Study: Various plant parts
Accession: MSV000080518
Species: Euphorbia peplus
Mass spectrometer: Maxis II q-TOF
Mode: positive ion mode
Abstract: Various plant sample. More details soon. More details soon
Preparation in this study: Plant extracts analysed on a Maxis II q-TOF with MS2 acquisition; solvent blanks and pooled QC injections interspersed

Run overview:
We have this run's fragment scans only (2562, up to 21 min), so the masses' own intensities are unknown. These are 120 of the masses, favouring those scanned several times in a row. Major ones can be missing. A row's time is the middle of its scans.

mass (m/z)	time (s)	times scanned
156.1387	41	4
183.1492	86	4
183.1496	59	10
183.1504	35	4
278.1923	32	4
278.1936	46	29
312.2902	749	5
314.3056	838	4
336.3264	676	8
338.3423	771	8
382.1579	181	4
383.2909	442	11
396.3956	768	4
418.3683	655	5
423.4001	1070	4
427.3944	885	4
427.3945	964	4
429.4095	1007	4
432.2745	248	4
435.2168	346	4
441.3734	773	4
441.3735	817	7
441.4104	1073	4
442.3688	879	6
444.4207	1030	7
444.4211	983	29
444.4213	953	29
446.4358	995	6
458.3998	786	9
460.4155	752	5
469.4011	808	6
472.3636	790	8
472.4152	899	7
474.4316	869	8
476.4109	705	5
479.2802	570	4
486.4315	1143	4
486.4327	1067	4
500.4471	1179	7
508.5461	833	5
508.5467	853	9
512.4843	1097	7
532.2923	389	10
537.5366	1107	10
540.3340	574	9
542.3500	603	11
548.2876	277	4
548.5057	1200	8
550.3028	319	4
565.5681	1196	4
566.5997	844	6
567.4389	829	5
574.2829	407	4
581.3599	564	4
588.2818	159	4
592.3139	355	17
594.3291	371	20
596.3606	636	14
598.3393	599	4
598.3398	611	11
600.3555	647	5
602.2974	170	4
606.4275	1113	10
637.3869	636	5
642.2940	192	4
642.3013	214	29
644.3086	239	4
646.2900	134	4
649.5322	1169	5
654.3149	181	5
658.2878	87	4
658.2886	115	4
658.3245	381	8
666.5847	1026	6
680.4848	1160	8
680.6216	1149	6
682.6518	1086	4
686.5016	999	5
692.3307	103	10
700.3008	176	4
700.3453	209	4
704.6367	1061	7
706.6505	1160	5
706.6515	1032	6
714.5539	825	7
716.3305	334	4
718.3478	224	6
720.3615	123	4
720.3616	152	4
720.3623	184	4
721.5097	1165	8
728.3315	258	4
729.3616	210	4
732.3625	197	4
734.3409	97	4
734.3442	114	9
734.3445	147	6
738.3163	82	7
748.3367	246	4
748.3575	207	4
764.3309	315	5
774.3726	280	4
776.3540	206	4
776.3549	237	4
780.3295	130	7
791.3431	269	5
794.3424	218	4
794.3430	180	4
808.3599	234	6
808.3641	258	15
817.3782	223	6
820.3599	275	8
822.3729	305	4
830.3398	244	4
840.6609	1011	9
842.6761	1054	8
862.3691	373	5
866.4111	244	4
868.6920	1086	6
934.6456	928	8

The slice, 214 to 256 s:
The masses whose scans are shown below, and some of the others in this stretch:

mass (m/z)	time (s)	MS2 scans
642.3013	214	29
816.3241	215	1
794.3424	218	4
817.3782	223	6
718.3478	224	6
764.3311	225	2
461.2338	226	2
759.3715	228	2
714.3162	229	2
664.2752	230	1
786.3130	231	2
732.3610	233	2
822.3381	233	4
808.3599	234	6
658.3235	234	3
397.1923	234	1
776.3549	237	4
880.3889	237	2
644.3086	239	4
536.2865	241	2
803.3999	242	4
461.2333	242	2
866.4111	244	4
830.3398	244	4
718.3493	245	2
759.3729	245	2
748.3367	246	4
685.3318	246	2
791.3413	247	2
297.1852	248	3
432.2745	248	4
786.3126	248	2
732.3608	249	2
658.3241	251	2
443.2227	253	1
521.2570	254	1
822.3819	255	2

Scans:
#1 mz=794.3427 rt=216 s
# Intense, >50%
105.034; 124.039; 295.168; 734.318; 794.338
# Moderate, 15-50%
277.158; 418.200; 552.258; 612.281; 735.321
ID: Ion formula probably C42H52NO14+. Estimated probability 0.67.
Annotated peaks: 794.338: C42H52NO14+ precursor | 734.318: C40H48NO12+ | 612.281: C33H42NO10+ | 418.200: C26H28NO4+ | 295.168: C20H23O2+ | 277.158: C20H21O+ | 124.039: C6H6NO2+ | 105.034: C7H5O+

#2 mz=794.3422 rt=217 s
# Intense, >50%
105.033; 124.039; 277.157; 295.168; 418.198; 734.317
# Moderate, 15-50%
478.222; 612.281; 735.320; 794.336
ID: Ion formula probably C42H52NO14+. Estimated probability 0.67.
Annotated peaks: 794.336: C42H52NO14+ precursor | 734.317: C40H48NO12+ | 612.281: C33H42NO10+ | 418.198: C26H28NO4+ | 295.168: C20H23O2+ | 277.157: C20H21O+ | 124.039: C6H6NO2+ | 105.033: C7H5O+

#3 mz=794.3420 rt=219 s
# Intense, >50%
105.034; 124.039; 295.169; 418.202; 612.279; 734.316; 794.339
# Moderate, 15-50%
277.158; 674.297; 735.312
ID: Ion formula probably C42H52NO14+. Estimated probability 0.67.
Annotated peaks: 794.339: C42H52NO14+ precursor | 734.316: C40H48NO12+ | 674.297: C38H44NO10+ | 295.169: C20H23O2+ | 277.158: C20H21O+ | 124.039: C6H6NO2+ | 105.034: C7H5O+

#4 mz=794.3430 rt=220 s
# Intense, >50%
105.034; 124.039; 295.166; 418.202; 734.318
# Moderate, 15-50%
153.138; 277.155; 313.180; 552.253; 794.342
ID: Ion formula probably C42H52NO14+. Estimated probability 0.67.
Annotated peaks: 794.342: C42H52NO14+ precursor | 734.318: C40H48NO12+ | 552.253: C31H38NO8+ | 313.180: C20H25O3+ | 295.166: C20H23O2+ | 277.155: C20H21O+ | 124.039: C6H6NO2+ | 105.034: C7H5O+

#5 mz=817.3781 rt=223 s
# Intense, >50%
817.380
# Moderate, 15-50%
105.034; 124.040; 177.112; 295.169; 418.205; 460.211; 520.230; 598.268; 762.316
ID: Not annotated.

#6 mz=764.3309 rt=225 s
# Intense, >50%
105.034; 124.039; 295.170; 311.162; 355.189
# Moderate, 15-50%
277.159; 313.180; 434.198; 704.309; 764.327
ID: Ion formula probably C41H50NO13+. Estimated probability 0.75.
Annotated peaks: 764.327: C41H50NO13+ precursor | 704.309: C39H46NO11+ | 355.189: C22H27O4+ | 313.180: C20H25O3+ | 311.162: C20H23O3+ | 295.170: C20H23O2+ | 277.159: C20H21O+ | 124.039: C6H6NO2+ | 105.034: C7H5O+

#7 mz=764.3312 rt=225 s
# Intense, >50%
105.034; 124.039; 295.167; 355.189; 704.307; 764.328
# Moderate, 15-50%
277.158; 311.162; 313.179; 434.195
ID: Ion formula probably C41H50NO13+. Estimated probability 0.75.
Annotated peaks: 764.328: C41H50NO13+ precursor | 704.307: C39H46NO11+ | 434.195: C26H28NO5+ | 355.189: C22H27O4+ | 313.179: C20H25O3+ | 311.162: C20H23O3+ | 295.167: C20H23O2+ | 277.158: C20H21O+ | 124.039: C6H6NO2+ | 105.034: C7H5O+

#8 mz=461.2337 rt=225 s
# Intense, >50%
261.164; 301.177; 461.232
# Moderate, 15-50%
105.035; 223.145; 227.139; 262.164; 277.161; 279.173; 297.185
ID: Ion formula probably C29H33O5+. Another ion of the same compound would help confirm this. Estimated probability 0.70.
Annotated peaks: 461.232: C29H33O5+ precursor | 301.177: C19H25O3+ | 297.185: C20H25O2+ | 279.173: C20H23O+ | 261.164: C20H21+ | 223.145: C17H19+

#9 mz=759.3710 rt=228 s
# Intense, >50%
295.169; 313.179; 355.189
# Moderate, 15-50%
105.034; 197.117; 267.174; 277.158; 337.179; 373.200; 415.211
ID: Ion formula probably C39H55N2O13+. Another ion of the same compound would help confirm this. Estimated probability 0.77.
Annotated peaks: 373.200: C22H29O5+ | 337.179: C22H25O3+ | 313.179: C20H25O3+ | 295.169: C20H23O2+ | 277.158: C20H21O+ | 267.174: C19H23O+ | 197.117: C11H17O3+ | 105.034: C7H5O+

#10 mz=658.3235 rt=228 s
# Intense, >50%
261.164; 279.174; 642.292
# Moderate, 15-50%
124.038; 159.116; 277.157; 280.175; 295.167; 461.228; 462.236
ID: Ion formula probably C35H48NO11+. A better scan would help confirm this. Estimated probability 0.82.
Annotated peaks: 642.292: C34H44NO11+ | 461.228: C29H33O5+ | 295.167: C20H23O2+ | 279.174: C20H23O+ | 277.157: C20H21O+ | 261.164: C20H21+ | 159.116: C12H15+

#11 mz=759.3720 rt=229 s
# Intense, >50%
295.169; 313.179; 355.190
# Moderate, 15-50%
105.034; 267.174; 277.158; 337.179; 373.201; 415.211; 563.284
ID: Ion formula probably C39H55N2O13+. Another ion of the same compound would help confirm this. Estimated probability 0.74.
Annotated peaks: 355.190: C22H27O4+ | 313.179: C20H25O3+ | 295.169: C20H23O2+ | 277.158: C20H21O+ | 267.174: C19H23O+ | 105.034: C7H5O+

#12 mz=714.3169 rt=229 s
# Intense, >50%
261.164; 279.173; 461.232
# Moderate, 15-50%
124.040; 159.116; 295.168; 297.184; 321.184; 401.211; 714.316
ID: Candidate ion formulas, none certain: C30H52NO18+, score 0.45.

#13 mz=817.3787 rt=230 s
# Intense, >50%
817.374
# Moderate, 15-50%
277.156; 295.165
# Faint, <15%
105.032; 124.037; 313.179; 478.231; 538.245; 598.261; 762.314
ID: Ion formula probably C41H57N2O15+. Another ion of the same compound would help confirm this. Estimated probability 0.84.
Annotated peaks: 817.374: C41H57N2O15+ precursor | 598.261: C32H40NO10+ | 478.231: C21H36NO11+ | 313.179: C20H25O3+ | 124.037: C6H6NO2+ | 105.032: C7H5O+

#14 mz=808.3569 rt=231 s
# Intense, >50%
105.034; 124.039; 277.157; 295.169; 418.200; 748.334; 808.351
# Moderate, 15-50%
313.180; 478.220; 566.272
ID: [M+H]+ of C43H53NO14; a weak lead is Jatrophane 3, C=C1C(OC(=O)C(C)C)C(O)C(OC(=O)c2cccnc2)C(C)(C)C=CC(C)C(OC(C)=O)C2(O)CC(C)(OC(C)=O)C(OC(=O)c3ccccc3)C2C1OC(C)=O or something close to it. Estimated probability 0.51. Class: Prenol lipids.
Annotated peaks: 808.351: C43H54NO14+ precursor | 748.334: C41H50NO12+ | 478.220: C28H32NO6+ | 418.200: C26H28NO4+ | 313.180: C20H25O3+ | 295.169: C20H23O2+ | 277.157: C20H21O+ | 124.039: C6H6NO2+ | 105.034: C7H5O+

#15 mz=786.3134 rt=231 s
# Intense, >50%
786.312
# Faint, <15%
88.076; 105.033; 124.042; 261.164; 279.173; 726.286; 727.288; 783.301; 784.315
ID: Precursor loses C2H4O2 to 726.286. Small ions: 88.076 C4H10NO+.

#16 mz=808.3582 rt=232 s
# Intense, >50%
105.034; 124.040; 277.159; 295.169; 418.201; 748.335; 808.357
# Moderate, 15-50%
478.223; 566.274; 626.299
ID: [M+H]+ of C43H53NO14; a weak lead is Jatrophane 3, C=C1C(OC(=O)C(C)C)C(O)C(OC(=O)c2cccnc2)C(C)(C)C=CC(C)C(OC(C)=O)C2(O)CC(C)(OC(C)=O)C(OC(=O)c3ccccc3)C2C1OC(C)=O or something close to it. Estimated probability 0.51. Class: Prenol lipids.
Annotated peaks: 808.357: C43H54NO14+ precursor | 748.335: C41H50NO12+ | 626.299: C34H44NO10+ | 295.169: C20H23O2+ | 277.159: C20H21O+ | 124.040: C6H6NO2+ | 105.034: C7H5O+

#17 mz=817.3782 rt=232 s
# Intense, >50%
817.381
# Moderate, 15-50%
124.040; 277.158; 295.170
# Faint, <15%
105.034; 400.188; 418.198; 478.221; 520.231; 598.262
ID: Ion formula probably C41H57N2O15+. Another ion of the same compound would help confirm this. Estimated probability 0.87.
Annotated peaks: 817.381: C41H57N2O15+ precursor | 520.231: C30H34NO7+ | 478.221: C28H32NO6+ | 418.198: C26H28NO4+ | 400.188: C26H26NO3+ | 295.170: C20H23O2+ | 277.158: C20H21O+ | 124.040: C6H6NO2+ | 105.034: C7H5O+

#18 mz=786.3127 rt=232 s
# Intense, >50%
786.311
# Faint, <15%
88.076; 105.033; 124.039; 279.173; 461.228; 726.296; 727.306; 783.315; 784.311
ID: Precursor loses C2H4O2 to 726.296. Small ions: 88.076 C4H10NO+.

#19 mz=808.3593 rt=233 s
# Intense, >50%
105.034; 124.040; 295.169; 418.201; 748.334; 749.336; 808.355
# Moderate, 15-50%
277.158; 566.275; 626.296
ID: [M+H]+ of C43H53NO14; a weak lead is Jatrophane 3, C=C1C(OC(=O)C(C)C)C(O)C(OC(=O)c2cccnc2)C(C)(C)C=CC(C)C(OC(C)=O)C2(O)CC(C)(OC(C)=O)C(OC(=O)c3ccccc3)C2C1OC(C)=O or something close to it. Estimated probability 0.51. Class: Prenol lipids.
Annotated peaks: 808.355: C43H54NO14+ precursor | 748.334: C41H50NO12+ | 626.296: C34H44NO10+ | 295.169: C20H23O2+ | 277.158: C20H21O+ | 124.040: C6H6NO2+ | 105.034: C7H5O+

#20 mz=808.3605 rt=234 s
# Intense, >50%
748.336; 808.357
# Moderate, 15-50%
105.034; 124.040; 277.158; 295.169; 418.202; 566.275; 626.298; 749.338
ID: [M+H]+ of C43H53NO14; a weak lead is Jatrophane 3, C=C1C(OC(=O)C(C)C)C(O)C(OC(=O)c2cccnc2)C(C)(C)C=CC(C)C(OC(C)=O)C2(O)CC(C)(OC(C)=O)C(OC(=O)c3ccccc3)C2C1OC(C)=O or something close to it. Estimated probability 0.51. Class: Prenol lipids.
Annotated peaks: 808.357: C43H54NO14+ precursor | 748.336: C41H50NO12+ | 626.298: C34H44NO10+ | 295.169: C20H23O2+ | 277.158: C20H21O+ | 124.040: C6H6NO2+ | 105.034: C7H5O+

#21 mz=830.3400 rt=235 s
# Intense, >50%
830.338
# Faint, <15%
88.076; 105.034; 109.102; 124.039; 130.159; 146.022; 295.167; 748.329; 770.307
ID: Ion C43H53NNaO14+, likely [M+Na]+ of C43H53NO14; structure open. Another ion of the same compound would help confirm this. Estimated probability 0.89.
Annotated peaks: 830.338: C43H53NNaO14+ precursor | 770.307: C41H49NNaO12+ | 130.159: C8H20N+ | 124.039: C6H6NO2+ | 109.102: C8H13+ | 105.034: C7H5O+ | 88.076: C4H10NO+

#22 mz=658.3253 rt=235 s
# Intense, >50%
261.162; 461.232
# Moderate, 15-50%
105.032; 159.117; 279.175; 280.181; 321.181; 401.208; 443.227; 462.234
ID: Ion formula probably C35H48NO11+. A better scan would help confirm this. Estimated probability 0.89.
Annotated peaks: 443.227: C22H35O9+ | 401.208: C27H29O3+ | 321.181: C22H25O2+ | 279.175: C20H23O+ | 261.162: C20H21+ | 159.117: C12H15+ | 105.032: C7H5O+

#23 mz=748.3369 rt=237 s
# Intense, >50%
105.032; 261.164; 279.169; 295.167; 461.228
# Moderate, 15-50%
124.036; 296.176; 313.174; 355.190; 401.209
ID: Candidate ion formulas, none certain: C34H54NO17+, score 0.28; C38H54NO12S+, score 0.11.

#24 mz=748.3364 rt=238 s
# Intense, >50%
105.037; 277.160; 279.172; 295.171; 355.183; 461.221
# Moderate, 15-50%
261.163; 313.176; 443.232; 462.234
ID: Candidate ion formulas, none certain: C38H54NO12S+, score 0.16.

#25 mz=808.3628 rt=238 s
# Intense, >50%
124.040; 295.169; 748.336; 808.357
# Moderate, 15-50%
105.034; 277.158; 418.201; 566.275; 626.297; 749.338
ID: [M+H]+ of C43H53NO14; a weak lead is Jatrophane 3, C=C1C(OC(=O)C(C)C)C(O)C(OC(=O)c2cccnc2)C(C)(C)C=CC(C)C(OC(C)=O)C2(O)CC(C)(OC(C)=O)C(OC(=O)c3ccccc3)C2C1OC(C)=O or something close to it. Estimated probability 0.51. Class: Prenol lipids.
Annotated peaks: 808.357: C43H54NO14+ precursor | 748.336: C41H50NO12+ | 626.297: C34H44NO10+ | 295.169: C20H23O2+ | 277.158: C20H21O+ | 124.040: C6H6NO2+ | 105.034: C7H5O+

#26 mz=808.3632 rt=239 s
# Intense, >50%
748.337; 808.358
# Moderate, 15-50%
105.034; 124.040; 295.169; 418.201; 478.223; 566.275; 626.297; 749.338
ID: [M+H]+ of C43H53NO14; a weak lead is Jatrophane 3, C=C1C(OC(=O)C(C)C)C(O)C(OC(=O)c2cccnc2)C(C)(C)C=CC(C)C(OC(C)=O)C2(O)CC(C)(OC(C)=O)C(OC(=O)c3ccccc3)C2C1OC(C)=O or something close to it. Estimated probability 0.51. Class: Prenol lipids.
Annotated peaks: 808.358: C43H54NO14+ precursor | 748.337: C41H50NO12+ | 626.297: C34H44NO10+ | 295.169: C20H23O2+ | 124.040: C6H6NO2+ | 105.034: C7H5O+

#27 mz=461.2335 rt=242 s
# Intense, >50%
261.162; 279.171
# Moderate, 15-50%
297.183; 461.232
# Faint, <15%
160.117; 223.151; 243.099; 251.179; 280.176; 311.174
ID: Ion formula probably C29H33O5+. A better scan would help confirm this. Estimated probability 0.79.
Annotated peaks: 461.232: C29H33O5+ precursor | 297.183: C20H25O2+ | 279.171: C20H23O+ | 261.162: C20H21+ | 251.179: C19H23+ | 243.099: C15H15O3+ | 223.151: C10H23O5+

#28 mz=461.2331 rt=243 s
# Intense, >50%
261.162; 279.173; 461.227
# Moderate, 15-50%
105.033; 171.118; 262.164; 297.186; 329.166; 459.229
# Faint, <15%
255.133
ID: Ion formula probably C29H33O5+. Estimated probability 0.81.
Annotated peaks: 461.227: C29H33O5+ precursor | 297.186: C20H25O2+ | 279.173: C20H23O+ | 261.162: C20H21+ | 171.118: C13H15+ | 105.033: C7H5O+

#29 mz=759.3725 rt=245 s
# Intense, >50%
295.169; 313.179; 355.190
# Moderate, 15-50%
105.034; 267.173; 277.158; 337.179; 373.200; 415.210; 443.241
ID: Ion formula probably C39H55N2O13+. Another ion of the same compound would help confirm this. Estimated probability 0.70.
Annotated peaks: 355.190: C22H27O4+ | 337.179: C22H25O3+ | 313.179: C20H25O3+ | 295.169: C20H23O2+ | 277.158: C20H21O+ | 267.173: C19H23O+ | 105.034: C7H5O+

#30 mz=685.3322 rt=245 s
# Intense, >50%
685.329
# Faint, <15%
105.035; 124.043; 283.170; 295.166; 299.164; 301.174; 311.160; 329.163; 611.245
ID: Composition C36H49N2O11+; not identified further. Another ion of the same compound would help confirm this. Estimated probability 0.93.
Annotated peaks: 685.329: C36H49N2O11+ precursor | 611.245: C33H39O11+ | 329.163: C22H21N2O+ | 301.174: C14H25N2O5+ | 299.164: C19H23O3+ | 283.170: C19H23O2+

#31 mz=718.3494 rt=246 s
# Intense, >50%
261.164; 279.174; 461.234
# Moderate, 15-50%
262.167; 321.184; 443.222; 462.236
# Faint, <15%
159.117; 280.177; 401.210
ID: Composition C37H52NO13+; not identified further. Estimated probability 0.97. Class: Prenol lipids.
Annotated peaks: 443.222: C22H35O9+ | 401.210: C27H29O3+ | 321.184: C22H25O2+ | 279.174: C20H23O+ | 261.164: C20H21+ | 159.117: C12H15+

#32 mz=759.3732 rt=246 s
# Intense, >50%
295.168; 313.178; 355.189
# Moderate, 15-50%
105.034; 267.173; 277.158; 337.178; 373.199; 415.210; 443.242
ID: Candidate ion formulas, none certain: C44H55O11+, score 0.10.

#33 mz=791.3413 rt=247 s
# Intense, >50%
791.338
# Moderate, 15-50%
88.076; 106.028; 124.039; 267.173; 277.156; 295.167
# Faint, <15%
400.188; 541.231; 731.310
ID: Ion C42H51N2O13+, likely [M+H]+ of C42H50N2O13; structure open. Estimated probability 0.90.
Annotated peaks: 791.338: C42H51N2O13+ precursor | 731.310: C40H47N2O11+ | 400.188: C26H26NO3+ | 267.173: C19H23O+ | 124.039: C6H6NO2+ | 106.028: C6H4NO+ | 88.076: C4H10NO+

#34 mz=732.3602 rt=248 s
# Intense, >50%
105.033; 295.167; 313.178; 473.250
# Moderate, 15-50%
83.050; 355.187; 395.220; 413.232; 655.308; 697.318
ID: Composition C38H54NO13+; not identified further. Estimated probability 0.94.
Annotated peaks: 697.318: C38H49O12+ | 655.308: C36H47O11+ | 473.250: C27H37O7+ | 395.220: C25H31O4+ | 355.187: C22H27O4+ | 313.178: C20H25O3+ | 295.167: C20H23O2+ | 105.033: C7H5O+ | 83.050: C5H7O+

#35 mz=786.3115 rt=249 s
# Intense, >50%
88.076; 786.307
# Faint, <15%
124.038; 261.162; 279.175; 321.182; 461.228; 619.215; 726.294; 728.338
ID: Precursor loses C2H4O2 to 726.294. Small ions: 88.076 C4H10NO+.

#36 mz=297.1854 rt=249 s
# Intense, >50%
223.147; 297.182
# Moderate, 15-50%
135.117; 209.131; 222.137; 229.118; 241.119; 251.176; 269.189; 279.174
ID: Ion formula probably C20H25O2+. Estimated probability 0.85.
Annotated peaks: 297.182: C20H25O2+ precursor | 279.174: C20H23O+ | 269.189: C19H25O+ | 251.176: C19H23+ | 223.147: C17H19+ | 209.131: C16H17+ | 135.117: C10H15+

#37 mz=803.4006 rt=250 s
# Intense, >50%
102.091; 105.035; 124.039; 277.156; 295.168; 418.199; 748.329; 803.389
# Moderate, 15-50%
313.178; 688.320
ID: Not annotated.

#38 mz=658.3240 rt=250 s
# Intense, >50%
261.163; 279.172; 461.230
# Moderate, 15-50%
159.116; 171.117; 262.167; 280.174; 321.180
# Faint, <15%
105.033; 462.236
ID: Candidate ion formulas, none certain: C35H48NO11+, score 0.12.

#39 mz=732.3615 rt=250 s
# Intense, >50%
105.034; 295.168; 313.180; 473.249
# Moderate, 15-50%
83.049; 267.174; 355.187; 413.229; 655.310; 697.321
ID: Composition C38H54NO13+; not identified further. Estimated probability 0.94.
Annotated peaks: 697.321: C38H49O12+ | 655.310: C36H47O11+ | 473.249: C27H37O7+ | 413.229: C25H33O5+ | 355.187: C22H27O4+ | 313.180: C20H25O3+ | 295.168: C20H23O2+ | 267.174: C19H23O+ | 105.034: C7H5O+ | 83.049: C5H7O+

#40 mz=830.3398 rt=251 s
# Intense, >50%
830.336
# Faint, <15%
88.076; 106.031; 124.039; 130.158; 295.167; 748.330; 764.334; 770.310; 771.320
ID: Ion C43H53NNaO14+, likely [M+Na]+ of C43H53NO14; structure open. Another ion of the same compound would help confirm this. Estimated probability 0.90.
Annotated peaks: 830.336: C43H53NNaO14+ precursor | 770.310: C41H49NNaO12+ | 130.158: C8H20N+ | 124.039: C6H6NO2+ | 88.076: C4H10NO+

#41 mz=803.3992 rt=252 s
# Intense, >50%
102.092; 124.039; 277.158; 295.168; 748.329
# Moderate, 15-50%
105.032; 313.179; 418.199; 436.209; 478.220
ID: Unassigned.

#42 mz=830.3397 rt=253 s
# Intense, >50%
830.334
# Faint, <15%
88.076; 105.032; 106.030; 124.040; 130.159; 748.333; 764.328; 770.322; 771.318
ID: Ion C43H53NNaO14+, likely [M+Na]+ of C43H53NO14; structure open. Another ion of the same compound would help confirm this. Estimated probability 0.91.
Annotated peaks: 830.334: C43H53NNaO14+ precursor | 130.159: C8H20N+ | 124.040: C6H6NO2+ | 106.030: C6H4NO+ | 88.076: C4H10NO+

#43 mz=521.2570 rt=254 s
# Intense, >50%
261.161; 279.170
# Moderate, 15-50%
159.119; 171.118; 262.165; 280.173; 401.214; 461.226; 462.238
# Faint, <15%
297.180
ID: Ion formula probably C31H37O7+. Estimated probability 0.77.
Annotated peaks: 461.226: C29H33O5+ | 401.214: C27H29O3+ | 261.161: C20H21+ | 171.118: C13H15+

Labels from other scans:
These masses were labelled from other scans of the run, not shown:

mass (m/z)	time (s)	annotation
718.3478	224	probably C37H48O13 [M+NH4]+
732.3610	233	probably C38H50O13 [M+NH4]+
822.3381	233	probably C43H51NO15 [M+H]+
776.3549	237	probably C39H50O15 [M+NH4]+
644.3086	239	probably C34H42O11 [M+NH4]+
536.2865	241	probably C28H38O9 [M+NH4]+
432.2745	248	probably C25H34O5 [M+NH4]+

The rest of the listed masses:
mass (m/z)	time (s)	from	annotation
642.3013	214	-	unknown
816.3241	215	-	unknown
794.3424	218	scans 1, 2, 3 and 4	tentatively C42H52NO14+
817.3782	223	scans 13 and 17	tentatively C41H57N2O15+
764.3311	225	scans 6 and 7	tentatively C41H50NO13+
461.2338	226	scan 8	tentatively C29H33O5+
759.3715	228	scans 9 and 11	tentatively C39H55N2O13+
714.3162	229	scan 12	unknown
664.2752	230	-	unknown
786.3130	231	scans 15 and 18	unknown
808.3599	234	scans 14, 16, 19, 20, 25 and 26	tentatively Jatrophane 3 or an isomer, C43H53NO14 [M+H]+
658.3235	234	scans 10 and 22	tentatively C35H48NO11+
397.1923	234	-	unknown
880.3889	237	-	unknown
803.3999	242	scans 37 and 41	unknown
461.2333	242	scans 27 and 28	tentatively C29H33O5+
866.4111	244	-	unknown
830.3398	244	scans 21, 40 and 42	probably C43H53NO14 [M+Na]+
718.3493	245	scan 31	C37H52NO13+
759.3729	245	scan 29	tentatively C39H55N2O13+
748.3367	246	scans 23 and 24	unknown
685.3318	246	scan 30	probably C36H49N2O11+
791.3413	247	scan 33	probably C42H50N2O13 [M+H]+
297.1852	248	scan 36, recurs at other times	tentatively C20H25O2+ (perhaps background, or a peak's tail)
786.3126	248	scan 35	unknown
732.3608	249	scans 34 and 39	C38H54NO13+
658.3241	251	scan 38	unknown
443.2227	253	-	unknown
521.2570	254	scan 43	tentatively C31H37O7+
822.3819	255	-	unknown